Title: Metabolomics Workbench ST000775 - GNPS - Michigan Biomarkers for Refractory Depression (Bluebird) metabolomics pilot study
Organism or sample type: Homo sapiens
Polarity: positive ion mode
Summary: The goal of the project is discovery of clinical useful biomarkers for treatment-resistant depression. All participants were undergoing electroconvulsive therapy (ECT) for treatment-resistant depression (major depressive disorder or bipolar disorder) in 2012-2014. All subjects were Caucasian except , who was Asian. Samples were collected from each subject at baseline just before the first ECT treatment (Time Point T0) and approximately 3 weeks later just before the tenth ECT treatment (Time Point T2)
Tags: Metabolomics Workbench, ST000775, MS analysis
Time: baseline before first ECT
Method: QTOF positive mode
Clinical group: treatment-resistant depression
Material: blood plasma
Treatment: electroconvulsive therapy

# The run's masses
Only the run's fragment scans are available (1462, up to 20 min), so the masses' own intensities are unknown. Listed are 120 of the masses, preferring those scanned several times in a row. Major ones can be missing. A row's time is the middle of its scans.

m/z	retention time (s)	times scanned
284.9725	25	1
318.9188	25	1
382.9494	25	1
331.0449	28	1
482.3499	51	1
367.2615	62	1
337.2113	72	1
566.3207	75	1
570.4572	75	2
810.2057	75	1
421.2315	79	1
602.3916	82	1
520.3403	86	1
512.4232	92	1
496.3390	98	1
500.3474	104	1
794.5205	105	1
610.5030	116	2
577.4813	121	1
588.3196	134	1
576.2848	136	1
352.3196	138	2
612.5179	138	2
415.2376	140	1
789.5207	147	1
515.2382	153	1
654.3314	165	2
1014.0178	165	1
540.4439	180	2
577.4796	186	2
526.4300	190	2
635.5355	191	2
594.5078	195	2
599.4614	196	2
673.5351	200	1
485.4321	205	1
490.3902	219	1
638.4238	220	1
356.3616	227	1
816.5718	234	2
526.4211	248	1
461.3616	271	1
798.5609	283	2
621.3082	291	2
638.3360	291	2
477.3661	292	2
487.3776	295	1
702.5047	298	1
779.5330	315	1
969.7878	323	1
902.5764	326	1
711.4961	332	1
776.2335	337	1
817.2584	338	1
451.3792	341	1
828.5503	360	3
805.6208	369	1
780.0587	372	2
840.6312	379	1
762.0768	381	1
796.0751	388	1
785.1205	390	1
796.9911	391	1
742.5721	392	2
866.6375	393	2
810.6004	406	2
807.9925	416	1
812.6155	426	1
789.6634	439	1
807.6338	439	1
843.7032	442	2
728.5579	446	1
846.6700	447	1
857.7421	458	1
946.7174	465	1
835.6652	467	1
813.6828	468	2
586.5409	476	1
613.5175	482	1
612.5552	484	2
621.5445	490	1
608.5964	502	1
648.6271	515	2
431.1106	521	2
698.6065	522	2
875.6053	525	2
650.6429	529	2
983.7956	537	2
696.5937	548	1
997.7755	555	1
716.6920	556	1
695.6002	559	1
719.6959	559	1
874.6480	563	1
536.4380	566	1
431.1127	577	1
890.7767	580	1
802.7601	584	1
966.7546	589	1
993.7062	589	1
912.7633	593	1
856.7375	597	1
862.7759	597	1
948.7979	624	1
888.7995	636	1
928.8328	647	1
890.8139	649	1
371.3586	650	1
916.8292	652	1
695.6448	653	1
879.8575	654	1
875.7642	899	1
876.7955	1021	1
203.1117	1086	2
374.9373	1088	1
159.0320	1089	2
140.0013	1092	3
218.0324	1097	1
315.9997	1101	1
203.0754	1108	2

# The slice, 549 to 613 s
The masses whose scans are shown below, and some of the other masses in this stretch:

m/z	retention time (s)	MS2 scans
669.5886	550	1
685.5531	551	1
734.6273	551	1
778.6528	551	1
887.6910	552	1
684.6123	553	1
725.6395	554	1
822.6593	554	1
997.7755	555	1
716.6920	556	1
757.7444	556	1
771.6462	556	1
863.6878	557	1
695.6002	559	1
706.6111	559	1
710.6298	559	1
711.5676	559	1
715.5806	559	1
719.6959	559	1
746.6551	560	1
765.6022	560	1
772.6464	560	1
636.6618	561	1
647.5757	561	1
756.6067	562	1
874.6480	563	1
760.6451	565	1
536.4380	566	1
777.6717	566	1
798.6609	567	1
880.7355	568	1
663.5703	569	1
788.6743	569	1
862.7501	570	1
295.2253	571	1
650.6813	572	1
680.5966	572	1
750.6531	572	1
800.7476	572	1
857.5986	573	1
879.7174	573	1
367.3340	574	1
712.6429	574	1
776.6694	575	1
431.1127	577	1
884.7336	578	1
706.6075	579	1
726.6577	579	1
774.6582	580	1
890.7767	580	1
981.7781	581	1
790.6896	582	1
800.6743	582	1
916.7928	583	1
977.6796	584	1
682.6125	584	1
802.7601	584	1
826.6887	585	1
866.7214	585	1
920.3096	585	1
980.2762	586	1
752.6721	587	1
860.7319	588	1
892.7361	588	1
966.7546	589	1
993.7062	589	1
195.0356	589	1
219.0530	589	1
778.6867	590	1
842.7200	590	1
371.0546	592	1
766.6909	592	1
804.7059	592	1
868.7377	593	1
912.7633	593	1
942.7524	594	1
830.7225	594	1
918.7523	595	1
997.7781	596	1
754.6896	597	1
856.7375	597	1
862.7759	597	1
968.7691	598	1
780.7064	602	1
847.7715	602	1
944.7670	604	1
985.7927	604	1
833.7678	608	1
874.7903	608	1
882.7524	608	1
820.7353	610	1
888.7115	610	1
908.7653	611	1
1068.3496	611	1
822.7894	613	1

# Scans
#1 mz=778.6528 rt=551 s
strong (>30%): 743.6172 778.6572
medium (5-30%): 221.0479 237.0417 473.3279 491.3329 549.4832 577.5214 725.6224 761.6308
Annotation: Neutral losses: NH3 to 761.6308, H2O + NH3 to 743.6172.

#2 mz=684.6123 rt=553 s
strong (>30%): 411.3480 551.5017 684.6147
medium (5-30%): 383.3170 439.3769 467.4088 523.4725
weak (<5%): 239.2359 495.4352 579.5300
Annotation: triacylglycerol; TG 38:0; C41H78O6; [M+NH4]+. Only the total of carbons and double bonds is known.
Peak assignments:
  383.3170: C23H43O4+
  411.3480: C25H47O4+
  439.3769: C27H51O4+
  467.4088: C29H55O4+
  523.4725: C33H63O4+
  551.5017: C35H67O4+
  684.6147: C41H82NO6+ (precursor)

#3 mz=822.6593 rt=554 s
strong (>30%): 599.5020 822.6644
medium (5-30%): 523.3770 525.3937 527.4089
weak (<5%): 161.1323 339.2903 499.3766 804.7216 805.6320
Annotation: C52H88NO6+; most likely C52H84O6 as [M+NH4]+. No structure assigned. Class: Glycerolipids.
Peak assignments:
  161.1323: C12H17+
  523.3770: C34H51O4+
  525.3937: C34H53O4+
  527.4089: C34H55O4+
  599.5020: C39H67O4+
  805.6320: C52H85O6+
  822.6644: C52H88NO6+ (precursor)

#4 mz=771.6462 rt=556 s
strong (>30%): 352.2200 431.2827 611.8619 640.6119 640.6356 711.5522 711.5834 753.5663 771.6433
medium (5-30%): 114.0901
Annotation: Tentative composition C47H88NaO6+. Another ion of the same compound would help confirm this.

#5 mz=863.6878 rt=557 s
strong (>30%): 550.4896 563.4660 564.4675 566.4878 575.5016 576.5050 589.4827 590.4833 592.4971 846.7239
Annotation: Tentative composition C54H91N2O6+. Another ion of the same compound would help confirm this.
Peak assignments:
  550.4896: C37H62N2O+•
  563.4660: C35H63O5+
  564.4675: C37H60N2O2+•
  589.4827: C37H65O5+
  590.4833: C39H62N2O2+•

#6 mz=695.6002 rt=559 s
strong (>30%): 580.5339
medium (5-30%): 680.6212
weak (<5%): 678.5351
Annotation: Reads as inorganic or metal-containing ion.

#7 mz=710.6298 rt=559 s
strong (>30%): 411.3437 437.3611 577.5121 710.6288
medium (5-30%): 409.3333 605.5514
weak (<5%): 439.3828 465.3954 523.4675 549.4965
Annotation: Tentative composition C43H84NO6+. This scan alone may not settle the call.

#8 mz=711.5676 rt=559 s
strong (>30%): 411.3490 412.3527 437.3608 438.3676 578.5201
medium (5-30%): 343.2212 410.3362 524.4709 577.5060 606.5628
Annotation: Ion formula C47H76NaO3+; adduct and structure open. Another ion of the same compound would help confirm this.

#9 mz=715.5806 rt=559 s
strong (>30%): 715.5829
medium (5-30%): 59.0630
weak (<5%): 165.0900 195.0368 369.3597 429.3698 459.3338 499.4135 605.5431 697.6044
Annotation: Tentative composition C43H80NaO6+. Another ion of the same compound would help confirm this.

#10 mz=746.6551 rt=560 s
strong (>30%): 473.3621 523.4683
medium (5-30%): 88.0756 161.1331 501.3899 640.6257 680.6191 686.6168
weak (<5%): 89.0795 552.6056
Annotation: Low-mass fragments fit 161.1331 C12H17+, 88.0756 C4H10NO+.

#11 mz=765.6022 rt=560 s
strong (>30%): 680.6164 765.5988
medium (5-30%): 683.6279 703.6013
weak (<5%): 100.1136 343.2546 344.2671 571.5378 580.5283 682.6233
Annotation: Tentative composition C47H82NaO6+. Another ion of the same compound would help confirm this.

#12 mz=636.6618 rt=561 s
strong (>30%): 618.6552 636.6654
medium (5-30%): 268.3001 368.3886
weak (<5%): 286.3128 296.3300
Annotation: [M+H]+ of C42H85NO2; a weak lead is N-[(2S,3R)-3-hydroxyoctadecan-2-yl]tetracosanamide, CCCCCCCCCCCCCCCCCCCCCCCC(=O)NC(C)C(O)CCCCCCCCCCCCCCC or something close to it.
Peak assignments:
  268.3001: C18H38N+
  286.3128: C18H40NO+
  368.3886: C24H50NO+
  618.6552: C42H84NO+
  636.6654: C42H86NO2+ (precursor)

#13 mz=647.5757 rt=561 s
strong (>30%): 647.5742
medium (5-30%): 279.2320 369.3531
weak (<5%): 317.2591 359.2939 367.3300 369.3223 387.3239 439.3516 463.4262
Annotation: C45H75O2+; most likely C45H74O2 as [M+H]+. No structure assigned. This scan alone may not settle the call.
Peak assignments:
  279.2320: C18H31O2+
  359.2939: C24H39O2+
  369.3531: C27H45+
  387.3239: C26H43O2+
  647.5742: C45H75O2+ (precursor)

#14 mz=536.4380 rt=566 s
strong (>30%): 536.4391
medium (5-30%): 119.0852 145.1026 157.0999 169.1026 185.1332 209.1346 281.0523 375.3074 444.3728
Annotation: Low-mass fragments fit 169.1026 C13H13+, 119.0852 C9H11+.

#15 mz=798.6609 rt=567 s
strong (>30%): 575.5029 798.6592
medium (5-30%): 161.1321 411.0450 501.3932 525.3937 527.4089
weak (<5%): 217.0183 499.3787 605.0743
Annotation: Tentative composition C50H88NO6+.
Peak assignments:
  161.1321: C12H17+
  499.3787: C32H51O4+
  501.3932: C32H53O4+
  525.3937: C34H53O4+
  527.4089: C34H55O4+
  575.5029: C37H67O4+
  798.6592: C50H88NO6+ (precursor)

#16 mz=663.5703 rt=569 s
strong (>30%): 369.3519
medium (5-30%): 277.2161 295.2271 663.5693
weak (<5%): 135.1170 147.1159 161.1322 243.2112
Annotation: C45H75O3+; most likely C45H74O3 as [M+H]+. No structure assigned. Class: Steroids and steroid derivatives.
Peak assignments:
  277.2161: C18H29O2+
  295.2271: C18H31O3+
  369.3519: C27H45+
  663.5693: C45H75O3+ (precursor)
Chance of each structure for C45H74O3 [M+H]+:
  CCCCCc1oc(CCCCCCC(=O)OC2CCC3(C)C(=CCC4C3CCC3(C)C(C(C)CCCC(C)C)CCC43)C2)c(C)c1C, p=0.14
  not listed, p=0.86

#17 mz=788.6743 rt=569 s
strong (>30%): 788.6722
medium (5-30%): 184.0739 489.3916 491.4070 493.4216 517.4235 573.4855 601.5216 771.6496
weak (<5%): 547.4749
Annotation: [M+NH4]+ of TG 46:4, C49H86O6 (rule-based lipid annotation).
Peak assignments:
  489.3916: C31H53O4+
  491.4070: C31H55O4+
  517.4235: C33H57O4+
  547.4749: C35H63O4+
  573.4855: C37H65O4+
  601.5216: C39H69O4+
  771.6496: C49H87O6+
  788.6722: C49H90NO6+ (precursor)

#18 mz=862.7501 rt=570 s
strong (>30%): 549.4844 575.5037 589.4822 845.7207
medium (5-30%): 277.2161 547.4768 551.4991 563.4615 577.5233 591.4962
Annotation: C53H100NO7+; most likely C53H96O7 as [M+NH4]+. No structure assigned. Class: Glycerolipids.
Peak assignments:
  277.2161: C18H29O2+
  575.5037: C37H67O4+
  577.5233: C37H69O4+
  589.4822: C37H65O5+
  591.4962: C37H67O5+
  845.7207: C53H97O7+

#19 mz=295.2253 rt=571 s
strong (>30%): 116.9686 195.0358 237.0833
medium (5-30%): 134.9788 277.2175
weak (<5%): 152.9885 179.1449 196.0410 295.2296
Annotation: Tentative composition C18H31O3+. The call may need more than this one scan. Much of the strong signal is not assigned to this ion.

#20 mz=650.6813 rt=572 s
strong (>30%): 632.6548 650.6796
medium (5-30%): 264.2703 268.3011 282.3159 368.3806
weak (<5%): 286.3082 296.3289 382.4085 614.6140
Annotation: Ion formula C43H88NO2+; adduct and structure open. This scan alone may not settle the call.

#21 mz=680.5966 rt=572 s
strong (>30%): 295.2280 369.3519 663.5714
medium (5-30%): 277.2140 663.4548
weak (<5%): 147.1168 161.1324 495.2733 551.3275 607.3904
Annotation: Elutes with scan 16, and together they fit one molecule, C45H74O3, as [M+H]+ there and [M+NH4]+ here. That would make the ion C45H78NO3+.
Peak assignments:
  295.2280: C18H31O3+
  369.3519: C27H45+
  663.5714: C45H75O3+
Chance of each structure for C45H74O3 [M+NH4]+:
  CCCCCc1oc(CCCCCCC(=O)OC2CCC3(C)C(=CCC4C3CCC3(C)C(C(C)CCCC(C)C)CCC43)C2)c(C)c1C, p=0.14
  CCCc1oc(CCCCCCCCC(=O)OC2CCC3(C)C(=CCC4C3CCC3(C)C(C(C)CCCC(C)C)CCC43)C2)c(C)c1C, p=0.10
  not listed, p=0.76

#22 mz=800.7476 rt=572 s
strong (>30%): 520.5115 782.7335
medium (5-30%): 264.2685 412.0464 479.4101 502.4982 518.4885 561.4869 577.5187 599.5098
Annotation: Tentative composition C52H98NO4+.

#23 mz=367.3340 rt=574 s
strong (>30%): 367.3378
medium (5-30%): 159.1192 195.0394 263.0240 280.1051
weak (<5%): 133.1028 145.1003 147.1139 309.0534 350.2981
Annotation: Tentative composition C27H43+. May be an in-source fragment.

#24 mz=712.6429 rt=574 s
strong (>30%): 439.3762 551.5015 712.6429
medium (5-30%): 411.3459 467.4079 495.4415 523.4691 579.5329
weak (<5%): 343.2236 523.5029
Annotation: Level 3: TG 40:0 | C43H82O6 | [M+NH4]+. Sum composition; the individual chains are not resolved.
Peak assignments:
  411.3459: C25H47O4+
  439.3762: C27H51O4+
  467.4079: C29H55O4+
  495.4415: C31H59O4+
  551.5015: C35H67O4+
  579.5329: C37H71O4+
  712.6429: C43H86NO6+ (precursor)

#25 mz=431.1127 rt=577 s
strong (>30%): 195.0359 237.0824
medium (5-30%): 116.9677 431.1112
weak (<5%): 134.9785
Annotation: Tentative formulas, best first: C21H18F3N4OS+, score 0.31.

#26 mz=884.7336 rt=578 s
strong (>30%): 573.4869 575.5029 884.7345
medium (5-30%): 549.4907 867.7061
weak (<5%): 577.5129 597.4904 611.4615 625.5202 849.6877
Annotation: Tentative composition C55H98NO7+.
Peak assignments:
  549.4907: C35H65O4+
  573.4869: C37H65O4+
  575.5029: C37H67O4+
  625.5202: C41H69O4+
  867.7061: C55H95O7+
  884.7345: C55H98NO7+ (precursor)

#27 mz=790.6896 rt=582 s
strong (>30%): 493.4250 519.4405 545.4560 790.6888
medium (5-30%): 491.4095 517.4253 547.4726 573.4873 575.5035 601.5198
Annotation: triacylglycerol; TG 46:3; C49H88O6; [M+NH4]+. Sum composition; the individual chains are not resolved.
Peak assignments:
  491.4095: C31H55O4+
  493.4250: C31H57O4+
  517.4253: C33H57O4+
  519.4405: C33H59O4+
  545.4560: C35H61O4+
  547.4726: C35H63O4+
  573.4873: C37H65O4+
  575.5035: C37H67O4+
  601.5198: C39H69O4+
  790.6888: C49H92NO6+ (precursor)

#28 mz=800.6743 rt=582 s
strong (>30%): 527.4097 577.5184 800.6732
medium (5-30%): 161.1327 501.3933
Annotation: Tentative composition C50H90NO6+.
Peak assignments:
  161.1327: C12H17+
  501.3933: C32H53O4+
  527.4097: C34H55O4+
  577.5184: C37H69O4+
  800.6732: C50H90NO6+ (precursor)

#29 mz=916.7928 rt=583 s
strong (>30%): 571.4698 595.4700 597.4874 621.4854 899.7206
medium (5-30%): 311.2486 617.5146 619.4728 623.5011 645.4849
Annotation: Ion formula C57H106NO7+; adduct and structure open. This scan alone may not settle the call.

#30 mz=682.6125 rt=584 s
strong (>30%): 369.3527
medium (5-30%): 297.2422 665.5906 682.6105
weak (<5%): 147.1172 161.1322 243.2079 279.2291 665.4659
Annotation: Lipid CE 18:2;O (C45H76O3, [M+NH4]+); chains and positions are not fixed.
Peak assignments:
  297.2422: C18H33O3+
  369.3527: C27H45+
  665.5906: C45H77O3+
  682.6105: C45H80NO3+ (precursor)

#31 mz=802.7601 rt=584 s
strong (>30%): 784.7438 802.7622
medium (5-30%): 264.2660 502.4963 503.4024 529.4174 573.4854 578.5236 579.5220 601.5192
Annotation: Tentative composition C52H100NO4+. This scan alone may not settle the call.

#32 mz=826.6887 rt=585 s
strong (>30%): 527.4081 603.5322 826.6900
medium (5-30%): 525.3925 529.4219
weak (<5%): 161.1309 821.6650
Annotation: Tentative composition C52H92NO6+.
Peak assignments:
  525.3925: C34H53O4+
  527.4081: C34H55O4+
  603.5322: C39H71O4+
  826.6900: C52H92NO6+ (precursor)

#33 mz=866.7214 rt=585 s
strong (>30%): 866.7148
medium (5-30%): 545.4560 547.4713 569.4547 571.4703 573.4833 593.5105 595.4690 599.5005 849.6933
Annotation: Lipid: TG 52:7 (C55H92O6, [M+NH4]+).
Peak assignments:
  545.4560: C35H61O4+
  547.4713: C35H63O4+
  569.4547: C37H61O4+
  571.4703: C37H63O4+
  595.4690: C39H63O4+
  599.5005: C39H67O4+
  849.6933: C55H93O6+
  866.7148: C55H96NO6+ (precursor)

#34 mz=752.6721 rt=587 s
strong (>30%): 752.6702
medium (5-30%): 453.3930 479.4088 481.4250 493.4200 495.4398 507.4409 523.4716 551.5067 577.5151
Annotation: Lipid: TG 43:1 (C46H86O6, [M+NH4]+).
Peak assignments:
  453.3930: C28H53O4+
  479.4088: C30H55O4+
  481.4250: C30H57O4+
  495.4398: C31H59O4+
  507.4409: C32H59O4+
  523.4716: C33H63O4+
  551.5067: C35H67O4+
  752.6702: C46H90NO6+ (precursor)

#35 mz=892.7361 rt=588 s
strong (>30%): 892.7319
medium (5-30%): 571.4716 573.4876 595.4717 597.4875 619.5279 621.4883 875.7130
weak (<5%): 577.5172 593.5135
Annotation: [M+NH4]+ of TG 54:8, C57H94O6 (rule-based lipid annotation). Only the total of carbons and double bonds is known.
Peak assignments:
  571.4716: C37H63O4+
  573.4876: C37H65O4+
  577.5172: C37H69O4+
  593.5135: C37H69O5+
  595.4717: C39H63O4+
  597.4875: C39H65O4+
  619.5279: C39H71O5+
  621.4883: C41H65O4+
  875.7130: C57H95O6+
  892.7319: C57H98NO6+ (precursor)

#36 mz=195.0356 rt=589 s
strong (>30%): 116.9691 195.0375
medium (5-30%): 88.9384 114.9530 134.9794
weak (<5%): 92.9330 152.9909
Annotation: Reads as inorganic or metal-containing ion.

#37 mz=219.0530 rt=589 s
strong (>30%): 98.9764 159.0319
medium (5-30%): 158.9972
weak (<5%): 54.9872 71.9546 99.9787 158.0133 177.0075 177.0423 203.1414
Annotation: Reads as metal adduct ion.

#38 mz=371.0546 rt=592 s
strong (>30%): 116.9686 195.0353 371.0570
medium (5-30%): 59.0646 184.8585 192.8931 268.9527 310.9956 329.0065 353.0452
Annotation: Reads as metal adduct ion.

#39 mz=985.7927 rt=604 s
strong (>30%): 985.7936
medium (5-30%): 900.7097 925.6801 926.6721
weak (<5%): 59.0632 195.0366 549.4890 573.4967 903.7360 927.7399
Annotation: Ion formula C63H105N2O6+; adduct and structure open. Another ion of the same compound would help confirm this.

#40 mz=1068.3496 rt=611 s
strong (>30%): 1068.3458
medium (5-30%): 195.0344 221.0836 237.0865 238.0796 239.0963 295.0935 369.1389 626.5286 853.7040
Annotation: Reads as siloxane background ion. This scan alone may not settle the call.

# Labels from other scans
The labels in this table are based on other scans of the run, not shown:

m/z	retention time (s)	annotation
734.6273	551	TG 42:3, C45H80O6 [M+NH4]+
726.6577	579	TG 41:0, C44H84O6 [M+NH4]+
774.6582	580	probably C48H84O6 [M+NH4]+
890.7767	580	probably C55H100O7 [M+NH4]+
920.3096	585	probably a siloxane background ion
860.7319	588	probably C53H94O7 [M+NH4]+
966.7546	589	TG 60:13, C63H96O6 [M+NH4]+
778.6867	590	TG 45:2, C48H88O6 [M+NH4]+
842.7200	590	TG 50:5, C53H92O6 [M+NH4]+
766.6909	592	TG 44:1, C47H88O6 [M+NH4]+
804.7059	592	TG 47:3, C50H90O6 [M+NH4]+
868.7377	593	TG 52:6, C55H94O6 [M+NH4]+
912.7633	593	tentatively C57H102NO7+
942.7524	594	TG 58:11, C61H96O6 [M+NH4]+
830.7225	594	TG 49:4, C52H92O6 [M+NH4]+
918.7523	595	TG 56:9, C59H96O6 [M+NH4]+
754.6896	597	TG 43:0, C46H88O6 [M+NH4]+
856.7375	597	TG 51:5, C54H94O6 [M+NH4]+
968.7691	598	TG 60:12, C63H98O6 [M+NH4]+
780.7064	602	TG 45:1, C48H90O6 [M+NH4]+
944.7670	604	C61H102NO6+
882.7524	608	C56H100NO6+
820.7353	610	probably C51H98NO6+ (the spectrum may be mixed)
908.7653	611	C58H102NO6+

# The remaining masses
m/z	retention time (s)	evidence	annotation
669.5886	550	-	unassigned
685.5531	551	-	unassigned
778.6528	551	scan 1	unassigned
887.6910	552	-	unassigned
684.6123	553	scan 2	TG 38:0, C41H78O6 [M+NH4]+
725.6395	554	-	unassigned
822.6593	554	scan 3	probably C52H84O6 [M+NH4]+
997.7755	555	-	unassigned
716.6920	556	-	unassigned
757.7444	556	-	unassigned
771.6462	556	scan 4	tentatively C47H88NaO6+
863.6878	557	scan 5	tentatively C54H91N2O6+
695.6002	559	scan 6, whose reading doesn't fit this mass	unassigned
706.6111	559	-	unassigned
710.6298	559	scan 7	tentatively C43H84NO6+
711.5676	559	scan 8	probably C47H76NaO3+
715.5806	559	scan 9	tentatively C43H80NaO6+
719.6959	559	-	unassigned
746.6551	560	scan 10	unassigned
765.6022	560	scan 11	tentatively C47H82NaO6+
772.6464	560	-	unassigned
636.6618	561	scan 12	tentatively N-[(2S,3R)-3-hydroxyoctadecan-2-yl]tetracosanamide or an isomer, C42H85NO2 [M+H]+
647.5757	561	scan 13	probably C45H74O2 [M+H]+
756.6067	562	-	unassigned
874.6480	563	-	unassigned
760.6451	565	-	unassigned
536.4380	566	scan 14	unassigned
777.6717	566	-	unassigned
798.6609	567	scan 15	tentatively C50H88NO6+
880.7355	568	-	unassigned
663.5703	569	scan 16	probably C45H74O3 [M+H]+
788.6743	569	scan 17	TG 46:4, C49H86O6 [M+NH4]+
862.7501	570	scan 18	probably C53H96O7 [M+NH4]+
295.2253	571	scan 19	tentatively C18H31O3+ (the spectrum may be mixed)
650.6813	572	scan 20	probably C43H88NO2+
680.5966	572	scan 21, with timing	probably [M+NH4]+ of the molecule that gives 663.5703 (C45H74O3)
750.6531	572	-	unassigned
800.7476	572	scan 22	tentatively C52H98NO4+
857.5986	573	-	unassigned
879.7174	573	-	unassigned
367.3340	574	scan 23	tentatively C27H43+
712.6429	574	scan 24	TG 40:0, C43H82O6 [M+NH4]+
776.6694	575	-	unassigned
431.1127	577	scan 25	unassigned
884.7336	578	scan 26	tentatively C55H98NO7+
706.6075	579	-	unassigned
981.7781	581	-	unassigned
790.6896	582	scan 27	TG 46:3, C49H88O6 [M+NH4]+
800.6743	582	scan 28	tentatively C50H90NO6+
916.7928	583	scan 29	probably C57H106NO7+
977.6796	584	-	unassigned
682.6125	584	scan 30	CE 18:2;O, C45H76O3 [M+NH4]+
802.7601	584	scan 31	tentatively C52H100NO4+
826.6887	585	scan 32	tentatively C52H92NO6+
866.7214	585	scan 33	TG 52:7, C55H92O6 [M+NH4]+
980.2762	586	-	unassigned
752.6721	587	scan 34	TG 43:1, C46H86O6 [M+NH4]+
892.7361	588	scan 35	TG 54:8, C57H94O6 [M+NH4]+
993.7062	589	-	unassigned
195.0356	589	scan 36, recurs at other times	probably an inorganic or metal-containing ion (perhaps background, or a peak's tail)
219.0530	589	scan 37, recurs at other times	probably a metal adduct ion (perhaps background, or a peak's tail)
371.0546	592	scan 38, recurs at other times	probably a metal adduct ion (perhaps background, or a peak's tail)
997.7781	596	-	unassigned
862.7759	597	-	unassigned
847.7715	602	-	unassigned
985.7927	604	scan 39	probably C63H105N2O6+
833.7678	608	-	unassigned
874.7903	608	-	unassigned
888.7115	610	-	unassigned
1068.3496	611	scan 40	probably a siloxane background ion
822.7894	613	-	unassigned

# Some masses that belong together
- At 569 s, 2 masses probably come from one molecule, C45H74O3: 663.5703 [M+H]+ and 680.5966 [M+NH4]+.